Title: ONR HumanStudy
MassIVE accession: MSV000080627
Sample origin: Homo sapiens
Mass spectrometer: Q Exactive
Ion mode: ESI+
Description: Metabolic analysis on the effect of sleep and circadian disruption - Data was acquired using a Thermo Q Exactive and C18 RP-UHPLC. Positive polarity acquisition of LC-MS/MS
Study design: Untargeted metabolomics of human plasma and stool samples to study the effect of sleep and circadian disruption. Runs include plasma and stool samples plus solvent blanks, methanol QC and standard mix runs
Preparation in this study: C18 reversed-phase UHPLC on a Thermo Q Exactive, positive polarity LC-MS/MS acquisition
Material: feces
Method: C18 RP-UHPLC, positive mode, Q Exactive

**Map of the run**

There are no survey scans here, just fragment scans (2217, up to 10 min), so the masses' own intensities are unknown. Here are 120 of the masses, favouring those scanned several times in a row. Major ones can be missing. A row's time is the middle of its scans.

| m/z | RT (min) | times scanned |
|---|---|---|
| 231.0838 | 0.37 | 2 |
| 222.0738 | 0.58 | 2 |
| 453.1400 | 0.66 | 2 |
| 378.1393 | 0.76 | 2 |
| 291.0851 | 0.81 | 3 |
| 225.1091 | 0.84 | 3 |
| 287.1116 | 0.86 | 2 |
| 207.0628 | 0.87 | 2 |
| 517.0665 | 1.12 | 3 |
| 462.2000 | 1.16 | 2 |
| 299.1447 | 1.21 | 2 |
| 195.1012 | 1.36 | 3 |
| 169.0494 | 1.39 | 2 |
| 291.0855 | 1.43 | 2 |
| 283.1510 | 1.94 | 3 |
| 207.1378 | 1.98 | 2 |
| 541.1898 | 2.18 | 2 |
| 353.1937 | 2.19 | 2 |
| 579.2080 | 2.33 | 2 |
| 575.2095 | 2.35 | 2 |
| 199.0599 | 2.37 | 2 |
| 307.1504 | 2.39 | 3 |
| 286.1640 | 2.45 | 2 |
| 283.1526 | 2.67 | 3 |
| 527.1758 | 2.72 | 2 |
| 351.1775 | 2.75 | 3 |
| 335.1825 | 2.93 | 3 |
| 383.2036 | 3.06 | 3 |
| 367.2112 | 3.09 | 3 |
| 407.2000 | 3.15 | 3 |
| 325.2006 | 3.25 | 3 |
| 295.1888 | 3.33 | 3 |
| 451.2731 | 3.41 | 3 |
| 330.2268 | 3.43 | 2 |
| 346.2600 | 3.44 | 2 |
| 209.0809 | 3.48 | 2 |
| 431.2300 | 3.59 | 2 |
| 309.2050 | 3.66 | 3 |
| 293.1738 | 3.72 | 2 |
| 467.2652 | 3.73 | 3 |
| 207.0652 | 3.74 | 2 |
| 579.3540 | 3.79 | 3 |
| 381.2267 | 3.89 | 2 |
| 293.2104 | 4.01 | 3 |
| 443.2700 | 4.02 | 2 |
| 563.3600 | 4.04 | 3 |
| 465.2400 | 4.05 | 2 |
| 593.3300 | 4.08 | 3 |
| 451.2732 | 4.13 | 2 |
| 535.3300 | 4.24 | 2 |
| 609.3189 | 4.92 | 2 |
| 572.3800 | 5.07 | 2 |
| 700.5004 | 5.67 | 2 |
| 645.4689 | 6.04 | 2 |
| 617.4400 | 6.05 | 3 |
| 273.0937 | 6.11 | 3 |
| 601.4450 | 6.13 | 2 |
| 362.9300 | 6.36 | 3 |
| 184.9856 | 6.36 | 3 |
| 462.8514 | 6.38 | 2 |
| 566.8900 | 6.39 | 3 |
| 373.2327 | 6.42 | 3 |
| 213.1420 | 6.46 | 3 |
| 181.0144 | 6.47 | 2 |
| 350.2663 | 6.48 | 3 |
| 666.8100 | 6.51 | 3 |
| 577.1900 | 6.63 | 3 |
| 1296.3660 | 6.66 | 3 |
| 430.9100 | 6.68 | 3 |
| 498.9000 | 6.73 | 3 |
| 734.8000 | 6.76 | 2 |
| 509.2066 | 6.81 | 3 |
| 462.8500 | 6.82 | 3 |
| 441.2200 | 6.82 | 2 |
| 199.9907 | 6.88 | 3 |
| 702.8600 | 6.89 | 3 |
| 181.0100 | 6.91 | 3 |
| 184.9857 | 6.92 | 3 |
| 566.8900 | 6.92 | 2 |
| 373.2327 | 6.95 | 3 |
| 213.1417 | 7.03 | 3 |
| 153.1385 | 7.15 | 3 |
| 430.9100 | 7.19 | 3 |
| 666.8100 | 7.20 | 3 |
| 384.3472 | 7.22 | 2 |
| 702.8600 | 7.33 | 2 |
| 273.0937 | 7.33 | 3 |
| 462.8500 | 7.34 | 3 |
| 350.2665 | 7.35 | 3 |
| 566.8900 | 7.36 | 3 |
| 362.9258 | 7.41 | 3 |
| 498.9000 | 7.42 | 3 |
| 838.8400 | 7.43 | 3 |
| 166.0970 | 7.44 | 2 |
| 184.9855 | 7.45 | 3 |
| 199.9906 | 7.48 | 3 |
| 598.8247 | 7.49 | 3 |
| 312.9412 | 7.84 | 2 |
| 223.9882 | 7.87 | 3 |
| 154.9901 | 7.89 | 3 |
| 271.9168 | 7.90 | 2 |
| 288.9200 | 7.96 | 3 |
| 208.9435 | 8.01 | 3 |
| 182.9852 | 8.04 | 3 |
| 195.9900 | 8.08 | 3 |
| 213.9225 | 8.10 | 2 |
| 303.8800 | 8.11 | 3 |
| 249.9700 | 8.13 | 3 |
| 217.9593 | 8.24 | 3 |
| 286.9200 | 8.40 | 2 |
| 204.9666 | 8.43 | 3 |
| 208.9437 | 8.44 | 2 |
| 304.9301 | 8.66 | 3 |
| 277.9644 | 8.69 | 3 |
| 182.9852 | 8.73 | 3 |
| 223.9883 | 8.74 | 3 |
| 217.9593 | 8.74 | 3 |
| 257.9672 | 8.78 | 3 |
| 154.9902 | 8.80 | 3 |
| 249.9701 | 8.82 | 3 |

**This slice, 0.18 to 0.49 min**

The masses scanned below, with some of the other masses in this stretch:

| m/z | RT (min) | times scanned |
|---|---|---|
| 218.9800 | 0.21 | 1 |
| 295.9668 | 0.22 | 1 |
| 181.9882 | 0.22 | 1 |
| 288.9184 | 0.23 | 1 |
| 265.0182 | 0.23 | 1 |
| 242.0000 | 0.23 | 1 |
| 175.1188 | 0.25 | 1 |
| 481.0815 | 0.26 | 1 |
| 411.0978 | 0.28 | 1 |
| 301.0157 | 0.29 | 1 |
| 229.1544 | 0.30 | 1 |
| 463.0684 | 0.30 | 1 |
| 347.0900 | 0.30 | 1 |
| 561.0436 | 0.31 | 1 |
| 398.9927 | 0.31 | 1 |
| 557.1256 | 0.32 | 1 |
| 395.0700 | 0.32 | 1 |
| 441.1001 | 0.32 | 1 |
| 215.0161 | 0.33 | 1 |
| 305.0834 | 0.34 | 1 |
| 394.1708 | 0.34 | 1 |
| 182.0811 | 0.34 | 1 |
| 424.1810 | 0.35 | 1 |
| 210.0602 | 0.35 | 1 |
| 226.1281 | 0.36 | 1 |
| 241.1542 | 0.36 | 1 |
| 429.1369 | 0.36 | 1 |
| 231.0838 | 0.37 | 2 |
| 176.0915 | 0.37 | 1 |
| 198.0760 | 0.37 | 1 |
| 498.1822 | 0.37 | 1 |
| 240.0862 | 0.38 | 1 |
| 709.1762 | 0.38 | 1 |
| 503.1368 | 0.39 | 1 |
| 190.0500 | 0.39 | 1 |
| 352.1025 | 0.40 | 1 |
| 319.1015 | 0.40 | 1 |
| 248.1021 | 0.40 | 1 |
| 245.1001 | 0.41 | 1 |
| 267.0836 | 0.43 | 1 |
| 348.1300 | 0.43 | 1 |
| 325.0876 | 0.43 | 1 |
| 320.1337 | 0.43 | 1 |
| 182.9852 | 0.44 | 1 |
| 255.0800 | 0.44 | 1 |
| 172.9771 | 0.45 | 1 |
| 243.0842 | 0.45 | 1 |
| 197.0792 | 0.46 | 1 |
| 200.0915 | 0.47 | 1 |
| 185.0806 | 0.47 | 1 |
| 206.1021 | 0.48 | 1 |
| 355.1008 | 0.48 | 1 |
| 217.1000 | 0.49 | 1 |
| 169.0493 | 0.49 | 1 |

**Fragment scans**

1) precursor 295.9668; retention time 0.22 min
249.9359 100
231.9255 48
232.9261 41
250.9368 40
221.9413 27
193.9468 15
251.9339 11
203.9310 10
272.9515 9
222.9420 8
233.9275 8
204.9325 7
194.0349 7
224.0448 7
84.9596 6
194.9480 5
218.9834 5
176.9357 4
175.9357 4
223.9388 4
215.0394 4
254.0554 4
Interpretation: Reads as inorganic or metal-containing ion. Confidence 0.80.

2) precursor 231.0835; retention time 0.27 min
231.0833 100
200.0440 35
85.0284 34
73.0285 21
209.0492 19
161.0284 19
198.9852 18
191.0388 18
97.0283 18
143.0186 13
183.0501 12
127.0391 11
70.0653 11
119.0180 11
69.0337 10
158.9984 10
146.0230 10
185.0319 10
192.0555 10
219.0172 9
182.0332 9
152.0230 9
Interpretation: Fragments with one fitting formula: 73.0285 C3H5O2+, 70.0653 C4H8N+. Possible markers: 70.0653 (proline immonium).

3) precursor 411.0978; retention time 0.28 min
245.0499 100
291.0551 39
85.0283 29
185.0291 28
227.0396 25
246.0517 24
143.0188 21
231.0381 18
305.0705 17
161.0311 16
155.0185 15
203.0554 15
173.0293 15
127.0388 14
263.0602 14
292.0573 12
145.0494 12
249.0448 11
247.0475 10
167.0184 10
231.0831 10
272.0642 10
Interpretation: Precursor loses C6H10O5 to 249.0448. Fragments with one fitting formula: 85.0283 C4H5O2+.

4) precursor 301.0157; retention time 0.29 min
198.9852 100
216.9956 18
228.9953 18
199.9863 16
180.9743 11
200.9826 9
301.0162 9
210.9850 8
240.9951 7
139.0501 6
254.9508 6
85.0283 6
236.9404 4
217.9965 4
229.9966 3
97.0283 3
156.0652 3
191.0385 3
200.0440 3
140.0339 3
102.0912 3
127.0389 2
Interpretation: Fragments with one fitting formula: 85.0283 C4H5O2+.

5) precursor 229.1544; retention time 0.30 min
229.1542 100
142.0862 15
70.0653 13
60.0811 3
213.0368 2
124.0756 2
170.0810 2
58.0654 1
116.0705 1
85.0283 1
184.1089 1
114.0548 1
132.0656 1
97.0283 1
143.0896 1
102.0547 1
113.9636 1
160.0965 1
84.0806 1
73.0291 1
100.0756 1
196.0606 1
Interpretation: Tentatively Tmap, CC(C(=O)N1CCCC1C(=O)[O-])[N+](C)(C)C (C11H21N2O3, [M]+). Confidence 0.67. Likely class: Carboxylic acids and derivatives.
Annotated peaks: m/z 58.0654 C3H8N+ | m/z 60.0811 C3H10N+ | m/z 70.0653 C4H8N+ | m/z 73.0291 C3H5O2+ | m/z 84.0806 C5H10N+ | m/z 85.0283 C4H5O2+ | m/z 97.0283 C5H5O2+ | m/z 100.0756 C5H10NO+ | m/z 102.0547 C4H8NO2+ | m/z 114.0548 C5H8NO2+ | m/z 116.0705 C5H10NO2+ | m/z 124.0756 C7H10NO+ | m/z 132.0656 C5H10NO3+ | m/z 142.0862 C7H12NO2+ | m/z 160.0965 C7H14NO3+ | m/z 170.0810 C8H12NO3+ | m/z 229.1542 C11H21N2O3+ (precursor)
Candidates for C11H20N2O3 [M]+, with the chance of each: Tmap, CC(C(=O)N1CCCC1C(=O)[O-])[N+](C)(C)C: 0.67 | other: 0.33

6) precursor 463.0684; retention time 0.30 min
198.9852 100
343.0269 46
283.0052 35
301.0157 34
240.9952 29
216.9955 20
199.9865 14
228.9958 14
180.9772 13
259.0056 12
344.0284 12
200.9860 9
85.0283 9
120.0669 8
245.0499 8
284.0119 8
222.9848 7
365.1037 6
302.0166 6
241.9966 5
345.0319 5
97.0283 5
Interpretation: Precursor loses C6H10O5 to 301.0157, C6H12O6 to 283.0052. Fragments with one fitting formula: 85.0283 C4H5O2+.

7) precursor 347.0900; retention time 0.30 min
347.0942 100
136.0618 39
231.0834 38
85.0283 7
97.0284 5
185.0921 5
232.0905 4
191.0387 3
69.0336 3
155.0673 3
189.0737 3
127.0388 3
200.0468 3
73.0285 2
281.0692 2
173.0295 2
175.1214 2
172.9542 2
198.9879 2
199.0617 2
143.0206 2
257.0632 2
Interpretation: Fragments with one fitting formula: 85.0283 C4H5O2+, 73.0285 C3H5O2+.

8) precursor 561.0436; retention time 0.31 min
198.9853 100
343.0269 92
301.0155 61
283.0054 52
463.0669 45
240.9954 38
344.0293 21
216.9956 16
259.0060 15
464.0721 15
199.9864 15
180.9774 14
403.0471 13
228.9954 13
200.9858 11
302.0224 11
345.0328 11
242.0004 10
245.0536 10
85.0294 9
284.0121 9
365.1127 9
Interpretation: Precursor loses H3PO4 to 463.0669. Fragments with one fitting formula: 85.0294 C4H5O2+.

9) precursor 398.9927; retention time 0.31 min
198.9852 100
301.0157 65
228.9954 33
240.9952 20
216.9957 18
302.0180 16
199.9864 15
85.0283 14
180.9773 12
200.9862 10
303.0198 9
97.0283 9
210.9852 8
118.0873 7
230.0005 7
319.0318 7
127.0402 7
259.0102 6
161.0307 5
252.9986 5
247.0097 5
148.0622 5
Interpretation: Precursor loses H3PO4 to 301.0157. Fragments with one fitting formula: 118.0873 C5H12NO2+, 85.0283 C4H5O2+.

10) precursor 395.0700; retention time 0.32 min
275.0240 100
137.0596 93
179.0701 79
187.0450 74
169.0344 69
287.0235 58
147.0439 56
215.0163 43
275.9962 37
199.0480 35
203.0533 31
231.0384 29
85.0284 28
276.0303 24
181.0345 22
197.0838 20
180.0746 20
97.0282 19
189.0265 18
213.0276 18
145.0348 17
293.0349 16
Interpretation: Fragments with one fitting formula: 85.0284 C4H5O2+. Candidate ion formulas, none certain: C14H16N2NaO10+, score 0.08.

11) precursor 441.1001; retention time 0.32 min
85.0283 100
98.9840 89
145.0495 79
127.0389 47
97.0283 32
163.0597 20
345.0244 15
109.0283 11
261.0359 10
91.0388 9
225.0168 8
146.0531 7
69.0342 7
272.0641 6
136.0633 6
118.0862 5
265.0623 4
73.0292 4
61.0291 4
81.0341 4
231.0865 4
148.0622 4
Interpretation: Ion C12H26O15P+, likely [M+H]+ of C12H25O15P; structure open. Confidence 0.84.
Annotated peaks: m/z 61.0291 C2H5O2+ | m/z 69.0342 C4H5O+ | m/z 73.0292 C3H5O2+ | m/z 85.0283 C4H5O2+ | m/z 91.0388 C3H7O3+ | m/z 97.0283 C5H5O2+ | m/z 98.9840 H4O4P+ | m/z 109.0283 C6H5O2+ | m/z 127.0389 C6H7O3+ | m/z 145.0495 C6H9O4+ | m/z 163.0597 C6H11O5+ | m/z 225.0168 C6H10O7P+ | m/z 261.0359 C6H14O9P+ | m/z 345.0244 C9H14O12P+

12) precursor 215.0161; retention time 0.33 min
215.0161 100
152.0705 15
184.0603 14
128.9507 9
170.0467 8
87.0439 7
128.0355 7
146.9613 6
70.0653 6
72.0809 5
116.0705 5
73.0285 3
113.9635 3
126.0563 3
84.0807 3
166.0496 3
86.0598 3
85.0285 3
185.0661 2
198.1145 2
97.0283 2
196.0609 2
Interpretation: Fragments with one fitting formula: 87.0439 C4H7O2+, 85.0285 C4H5O2+, 73.0285 C3H5O2+.

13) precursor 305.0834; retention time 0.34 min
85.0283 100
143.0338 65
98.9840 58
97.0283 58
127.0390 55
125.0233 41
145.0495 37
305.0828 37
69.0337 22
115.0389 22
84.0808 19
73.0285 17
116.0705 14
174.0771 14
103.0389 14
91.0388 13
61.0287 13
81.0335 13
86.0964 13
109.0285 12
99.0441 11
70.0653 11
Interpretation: Fragments with one fitting formula: 116.0705 C5H10NO2+, 115.0389 C5H7O3+, 103.0389 C4H7O3+, 91.0388 C3H7O3+, 86.0964 C5H12N+, 85.0283 C4H5O2+, 84.0808 C5H10N+, 73.0285 C3H5O2+, 70.0653 C4H8N+, 61.0287 C2H5O2+. Possible markers: 84.0808 (lysine or pipecolate immonium).

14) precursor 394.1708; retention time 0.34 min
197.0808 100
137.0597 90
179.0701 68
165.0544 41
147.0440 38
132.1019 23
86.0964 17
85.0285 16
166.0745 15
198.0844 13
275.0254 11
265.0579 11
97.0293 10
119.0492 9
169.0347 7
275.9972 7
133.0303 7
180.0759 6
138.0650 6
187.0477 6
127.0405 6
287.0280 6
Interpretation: Ion formula C16H28NO10+; adduct and structure open. Confidence 1.00.
Annotated peaks: m/z 85.0285 C4H5O2+ | m/z 97.0293 C5H5O2+ | m/z 119.0492 C8H7O+ | m/z 137.0597 C8H9O2+ | m/z 147.0440 C9H7O2+ | m/z 165.0544 C9H9O3+ | m/z 169.0347 C4H9O7+ | m/z 179.0701 C10H11O3+ | m/z 197.0808 C10H13O4+

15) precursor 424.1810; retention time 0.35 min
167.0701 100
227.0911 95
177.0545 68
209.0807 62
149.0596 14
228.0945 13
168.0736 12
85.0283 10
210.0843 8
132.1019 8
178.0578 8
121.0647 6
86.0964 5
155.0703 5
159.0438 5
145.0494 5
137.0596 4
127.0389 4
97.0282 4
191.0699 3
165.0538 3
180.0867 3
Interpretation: Ion C17H30NO11+, likely [M+NH4]+ of C17H26O11; structure open. Confidence 0.98.
Annotated peaks: m/z 85.0283 C4H5O2+ | m/z 121.0647 C8H9O+ | m/z 127.0389 C6H7O3+ | m/z 137.0596 C8H9O2+ | m/z 145.0494 C6H9O4+ | m/z 149.0596 C9H9O2+ | m/z 155.0703 C8H11O3+ | m/z 159.0438 C10H7O2+ | m/z 167.0701 C9H11O3+ | m/z 177.0545 C10H9O3+ | m/z 209.0807 C11H13O4+ | m/z 227.0911 C11H15O5+
Candidates for C17H26O11 [M+NH4]+, with the chance of each: COc1cc(C(O)C(O)CO)cc(OC)c1OC1OC(CO)C(O)C(O)C1O: 0.15 | COc1cc(C(O)C(CO)OC2OC(CO)C(O)C(O)C2O)cc(OC)c1O: 0.13 | COc1cc(C(OC2OC(CO)C(O)C(O)C2O)C(O)CO)cc(OC)c1O: 0.12 | COc1cc(C(O)C(O)COC2OC(CO)C(O)C(O)C2O)cc(OC)c1O: 0.03 | other: 0.57

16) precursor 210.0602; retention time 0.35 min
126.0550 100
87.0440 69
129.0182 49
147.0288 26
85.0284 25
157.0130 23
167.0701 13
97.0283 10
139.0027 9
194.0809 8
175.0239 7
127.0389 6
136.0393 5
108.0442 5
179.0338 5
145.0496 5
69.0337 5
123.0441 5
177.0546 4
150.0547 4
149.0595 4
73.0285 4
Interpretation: Ion C6H12NO7+, likely [M+NH4]+ of C6H8O7; structure open. Confidence 0.97.
Annotated peaks: m/z 69.0337 C4H5O+ | m/z 85.0284 C4H5O2+ | m/z 87.0440 C4H7O2+ | m/z 97.0283 C5H5O2+ | m/z 129.0182 C5H5O4+ | m/z 147.0288 C5H7O5+ | m/z 157.0130 C6H5O5+ | m/z 175.0239 C6H7O6+
Candidates for C6H8O7 [M+NH4]+, with the chance of each: Citric acid, O=C(O)CC(O)(CC(=O)O)C(=O)O: 0.49 | 3,5,6-trihydroxy-4-oxooxane-2-carboxylic acid, O=C1C(O)C(O)OC(C(=O)O)C1O: 0.04 | Glucaro-1,4-lactone, O=C1OC(C(O)C(=O)O)C(O)C1O: 0.04 | 2-(dioxiran-3-ylmethyl)-2-hydroxybutanedioic acid, O=C(O)CC(O)(CC1OO1)C(=O)O: 0.03 | other: 0.40

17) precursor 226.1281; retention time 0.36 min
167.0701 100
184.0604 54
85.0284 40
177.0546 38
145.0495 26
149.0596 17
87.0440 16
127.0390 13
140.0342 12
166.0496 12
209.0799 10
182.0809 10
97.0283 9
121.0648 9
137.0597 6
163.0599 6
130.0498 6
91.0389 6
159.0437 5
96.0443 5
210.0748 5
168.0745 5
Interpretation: Ion C8H20NO6+, likely [M+NH4]+ of C8H16O6; structure open. Some main peaks are unassigned, so the spectrum may be mixed.

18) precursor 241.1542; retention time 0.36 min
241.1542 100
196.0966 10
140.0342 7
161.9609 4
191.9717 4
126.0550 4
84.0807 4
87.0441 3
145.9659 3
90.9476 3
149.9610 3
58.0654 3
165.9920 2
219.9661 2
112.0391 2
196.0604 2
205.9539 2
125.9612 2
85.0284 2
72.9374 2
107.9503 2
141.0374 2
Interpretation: Ion C12H21N2O3+, likely [M+H]+ of C12H20N2O3; structure open.

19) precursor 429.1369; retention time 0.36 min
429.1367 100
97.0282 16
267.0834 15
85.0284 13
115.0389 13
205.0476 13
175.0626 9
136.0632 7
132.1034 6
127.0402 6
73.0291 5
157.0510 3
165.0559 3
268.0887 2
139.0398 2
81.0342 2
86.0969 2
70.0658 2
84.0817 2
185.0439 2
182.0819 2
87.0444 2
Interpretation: Elutes with scan 15, and together they fit one molecule, C17H26O11, as [M+NH4]+ there and [M+Na]+ here. Going by this scan only: Precursor loses C6H10O5 to 267.0834. Fragments with one fitting formula: 115.0389 C5H7O3+, 87.0444 C4H7O2+, 86.0969 C5H12N+, 85.0284 C4H5O2+, 84.0817 C5H10N+, 73.0291 C3H5O2+, 70.0658 C4H8N+.

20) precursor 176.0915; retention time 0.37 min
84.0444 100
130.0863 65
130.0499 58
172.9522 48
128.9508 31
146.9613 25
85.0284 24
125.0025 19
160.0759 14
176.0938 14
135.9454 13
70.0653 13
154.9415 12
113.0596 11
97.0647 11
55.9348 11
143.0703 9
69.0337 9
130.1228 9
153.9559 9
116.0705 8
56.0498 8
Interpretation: Ion C7H14NO4+, likely [M+H]+ of C7H13NO4; structure open. Confidence 0.93. Likely class: Carboxylic acids and derivatives.
Annotated peaks: m/z 56.0498 C3H6N+ | m/z 69.0337 C4H5O+ | m/z 70.0653 C4H8N+ | m/z 84.0444 C4H6NO+ | m/z 85.0284 C4H5O2+ | m/z 97.0647 C6H9O+ | m/z 113.0596 C6H9O2+ | m/z 116.0705 C5H10NO2+ | m/z 130.0499 C5H8NO3+ | m/z 130.0863 C6H12NO2+
Candidates for C7H13NO4 [M+H]+, with the chance of each: Poly(gamma-ethyl L-glutamate), CCOC(=O)CCC(N)C(=O)O: 0.53 | other: 0.47

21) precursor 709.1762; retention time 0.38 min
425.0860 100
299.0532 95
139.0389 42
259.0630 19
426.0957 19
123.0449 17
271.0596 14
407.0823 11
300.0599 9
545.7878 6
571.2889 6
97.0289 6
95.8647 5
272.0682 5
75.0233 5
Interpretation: Tentatively Epicatechin-(2alpha->7,4alpha->8)-epicatechin 3-arabinoside, Oc1cc(O)c2c(c1)OC1(c3ccc(O)c(O)c3)Oc3cc(O)c4c(c3C2C1OC1OCC(O)C(O)C1O)OC(c1ccc(O)c(O)c1)C(O)C4 or a related isomer (C35H32O16, [M+H]+). Confidence 0.52. Likely class: Flavonoids.
Annotated peaks: m/z 97.0289 C5H5O2+ | m/z 123.0449 C7H7O2+ | m/z 139.0389 C7H7O3+ | m/z 271.0596 C15H11O5+ | m/z 299.0532 C16H11O6+ | m/z 407.0823 C15H19O13+ | m/z 425.0860 C22H17O9+
Candidates for C35H32O16 [M+H]+, with the chance of each: Epicatechin-(2alpha->7,4alpha->8)-epicatechin 3-arabinoside, Oc1cc(O)c2c(c1)OC1(c3ccc(O)c(O)c3)Oc3cc(O)c4c(c3C2C1OC1OCC(O)C(O)C1O)OC(c1ccc(O)c(O)c1)C(O)C4: 0.41 | Oc1cc(O)c2c(c1)OC1(c3ccc(O)c(O)c3)Oc3cc(O)c4c(c3C2C1O)OC(c1ccc(O)c(O)c1)C(OC1OCC(O)C(O)C1O)C4 (in silico): 0.06 | other: 0.53

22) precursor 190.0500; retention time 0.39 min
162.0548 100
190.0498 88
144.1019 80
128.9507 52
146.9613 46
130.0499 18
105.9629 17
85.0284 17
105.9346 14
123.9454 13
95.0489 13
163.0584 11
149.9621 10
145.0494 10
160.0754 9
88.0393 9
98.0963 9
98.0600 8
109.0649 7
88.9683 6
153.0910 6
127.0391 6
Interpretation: Ion C10H8NO3+, likely [M+H]+ of C10H7NO3; structure open. Some main peaks are unassigned, so the spectrum may be mixed.

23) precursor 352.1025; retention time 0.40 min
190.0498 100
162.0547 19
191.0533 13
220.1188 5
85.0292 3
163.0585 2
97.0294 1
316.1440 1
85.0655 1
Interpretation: Ion C16H18NO8+, likely [M+H]+ of C16H17NO8; structure open. This scan alone may not settle the call. Confidence 0.91.
Annotated peaks: m/z 162.0547 C9H8NO2+ | m/z 190.0498 C10H8NO3+

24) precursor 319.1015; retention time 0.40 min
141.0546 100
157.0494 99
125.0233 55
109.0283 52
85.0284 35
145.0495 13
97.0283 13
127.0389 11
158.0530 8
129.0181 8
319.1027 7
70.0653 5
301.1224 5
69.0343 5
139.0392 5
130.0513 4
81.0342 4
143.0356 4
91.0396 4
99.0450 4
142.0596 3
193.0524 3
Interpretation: Precursor loses C6H10O5 to 157.0494. Fragments with one fitting formula: 85.0284 C4H5O2+, 70.0653 C4H8N+.

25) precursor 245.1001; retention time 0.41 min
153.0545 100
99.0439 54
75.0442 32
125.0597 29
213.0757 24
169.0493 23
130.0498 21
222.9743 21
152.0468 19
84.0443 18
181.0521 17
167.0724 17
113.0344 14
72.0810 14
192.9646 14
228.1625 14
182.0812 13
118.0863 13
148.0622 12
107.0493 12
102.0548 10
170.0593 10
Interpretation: Ion C11H17O6+, likely [M+H]+ of C11H16O6; structure open. This scan alone may not settle the call. Confidence 0.89.
Annotated peaks: m/z 75.0442 C3H7O2+ | m/z 99.0439 C5H7O2+ | m/z 107.0493 C7H7O+ | m/z 125.0597 C7H9O2+ | m/z 153.0545 C8H9O3+ | m/z 169.0493 C8H9O4+ | m/z 213.0757 C10H13O5+

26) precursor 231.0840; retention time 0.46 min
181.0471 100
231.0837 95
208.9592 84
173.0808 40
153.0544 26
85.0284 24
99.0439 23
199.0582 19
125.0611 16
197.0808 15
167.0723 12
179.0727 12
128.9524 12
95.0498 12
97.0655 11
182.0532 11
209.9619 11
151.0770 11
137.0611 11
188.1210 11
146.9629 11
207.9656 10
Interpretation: Elutes with scan 17, and the two masses fit one molecule, C8H16O6, as [M+NH4]+ there and [M+Na]+ here. That would make the ion C8H16NaO6+.
Annotated peaks: m/z 85.0284 C4H5O2+ | m/z 95.0498 C6H7O+ | m/z 97.0655 C6H9O+ | m/z 99.0439 C5H7O2+ | m/z 125.0611 C7H9O2+ | m/z 153.0544 C8H9O3+ | m/z 173.0808 C8H13O4+ | m/z 199.0582 C7H12NaO5+ | m/z 231.0837 C8H16NaO6+ (precursor)

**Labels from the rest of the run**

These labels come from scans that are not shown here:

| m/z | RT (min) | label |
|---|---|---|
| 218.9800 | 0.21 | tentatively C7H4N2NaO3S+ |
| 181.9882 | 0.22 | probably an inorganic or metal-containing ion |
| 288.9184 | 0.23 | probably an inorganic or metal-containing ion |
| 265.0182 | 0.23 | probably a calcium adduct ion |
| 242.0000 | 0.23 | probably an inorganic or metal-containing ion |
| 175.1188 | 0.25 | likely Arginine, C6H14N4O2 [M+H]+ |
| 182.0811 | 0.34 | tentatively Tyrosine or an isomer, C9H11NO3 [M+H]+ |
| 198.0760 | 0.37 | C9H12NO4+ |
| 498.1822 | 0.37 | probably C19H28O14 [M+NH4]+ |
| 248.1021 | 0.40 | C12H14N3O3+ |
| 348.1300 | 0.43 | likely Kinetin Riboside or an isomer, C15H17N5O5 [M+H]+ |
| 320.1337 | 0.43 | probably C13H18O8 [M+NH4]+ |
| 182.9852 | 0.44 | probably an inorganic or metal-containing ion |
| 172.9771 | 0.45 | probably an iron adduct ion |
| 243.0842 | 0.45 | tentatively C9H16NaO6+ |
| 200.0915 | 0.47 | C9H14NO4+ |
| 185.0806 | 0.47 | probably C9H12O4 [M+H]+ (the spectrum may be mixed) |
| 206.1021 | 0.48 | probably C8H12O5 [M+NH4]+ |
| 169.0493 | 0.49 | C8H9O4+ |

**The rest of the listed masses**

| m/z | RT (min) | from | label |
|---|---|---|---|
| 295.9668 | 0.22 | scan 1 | probably an inorganic or metal-containing ion |
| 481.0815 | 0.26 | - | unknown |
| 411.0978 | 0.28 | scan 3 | unknown |
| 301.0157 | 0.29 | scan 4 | unknown |
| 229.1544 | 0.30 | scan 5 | tentatively Tmap, C11H21N2O3 [M]+ |
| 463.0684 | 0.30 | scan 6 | unknown |
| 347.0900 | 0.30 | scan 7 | unknown |
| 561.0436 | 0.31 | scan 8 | unknown |
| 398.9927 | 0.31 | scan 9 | unknown |
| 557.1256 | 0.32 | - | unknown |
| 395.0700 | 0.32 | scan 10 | unknown |
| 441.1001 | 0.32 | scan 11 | probably C12H25O15P [M+H]+ |
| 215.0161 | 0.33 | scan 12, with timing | probably [M+Na]+ of the molecule that gives 210.0602 (C6H8O7) |
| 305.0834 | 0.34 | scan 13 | unknown |
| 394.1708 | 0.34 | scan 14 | C16H28NO10+ |
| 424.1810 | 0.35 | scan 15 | probably C17H26O11 [M+NH4]+ |
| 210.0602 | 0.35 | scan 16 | probably C6H8O7 [M+NH4]+ |
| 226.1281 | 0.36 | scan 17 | probably C8H16O6 [M+NH4]+ (the spectrum may be mixed) |
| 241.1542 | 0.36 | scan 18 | probably C12H20N2O3 [M+H]+ |
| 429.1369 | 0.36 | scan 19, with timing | probably [M+Na]+ of the molecule that gives 424.1810 (C17H26O11) |
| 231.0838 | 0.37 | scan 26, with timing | probably [M+Na]+ of the molecule that gives 226.1281 (C8H16O6) |
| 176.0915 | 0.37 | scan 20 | probably C7H13NO4 [M+H]+ |
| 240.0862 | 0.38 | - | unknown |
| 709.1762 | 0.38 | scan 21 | tentatively Epicatechin-(2alpha->7,4alpha->8)-epicatechin 3-arabinoside or an isomer, C35H32O16 [M+H]+ |
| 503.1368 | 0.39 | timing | probably [M+Na]+ of the molecule that gives 498.1822 (C19H28O14) |
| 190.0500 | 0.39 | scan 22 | probably C10H7NO3 [M+H]+ (the spectrum may be mixed) |
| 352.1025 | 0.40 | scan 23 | probably C16H17NO8 [M+H]+ |
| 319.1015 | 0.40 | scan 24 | unknown |
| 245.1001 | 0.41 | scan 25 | probably C11H16O6 [M+H]+ |
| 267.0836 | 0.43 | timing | probably [M+Na]+ of the molecule that gives 245.1001 (C11H16O6) |
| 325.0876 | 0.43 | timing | probably [M+Na]+ of the molecule that gives 320.1337 (C13H18O8) |
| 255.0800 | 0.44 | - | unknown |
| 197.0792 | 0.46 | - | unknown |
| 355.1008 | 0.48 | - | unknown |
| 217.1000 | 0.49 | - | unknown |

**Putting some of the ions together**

- At 0.35 min, 2 masses probably come from one molecule, C17H26O11: 424.1810 [M+NH4]+ and 429.1369 [M+Na]+.
- At 0.35 min, 2 masses probably come from one molecule, C6H8O7: 210.0602 [M+NH4]+ and 215.0161 [M+Na]+.
- At 0.36 min, 2 masses probably come from one molecule, C8H16O6: 226.1281 [M+NH4]+ and 231.0838 [M+Na]+.
- At 0.37 min, 2 masses probably come from one molecule, C19H28O14: 498.1822 [M+NH4]+ and 503.1368 [M+Na]+.
- At 0.41 min, 2 masses probably come from one molecule, C11H16O6: 245.1001 [M+H]+ and 267.0836 [M+Na]+.
- At 0.43 min, 2 masses probably come from one molecule, C13H18O8: 320.1337 [M+NH4]+ and 325.0876 [M+Na]+.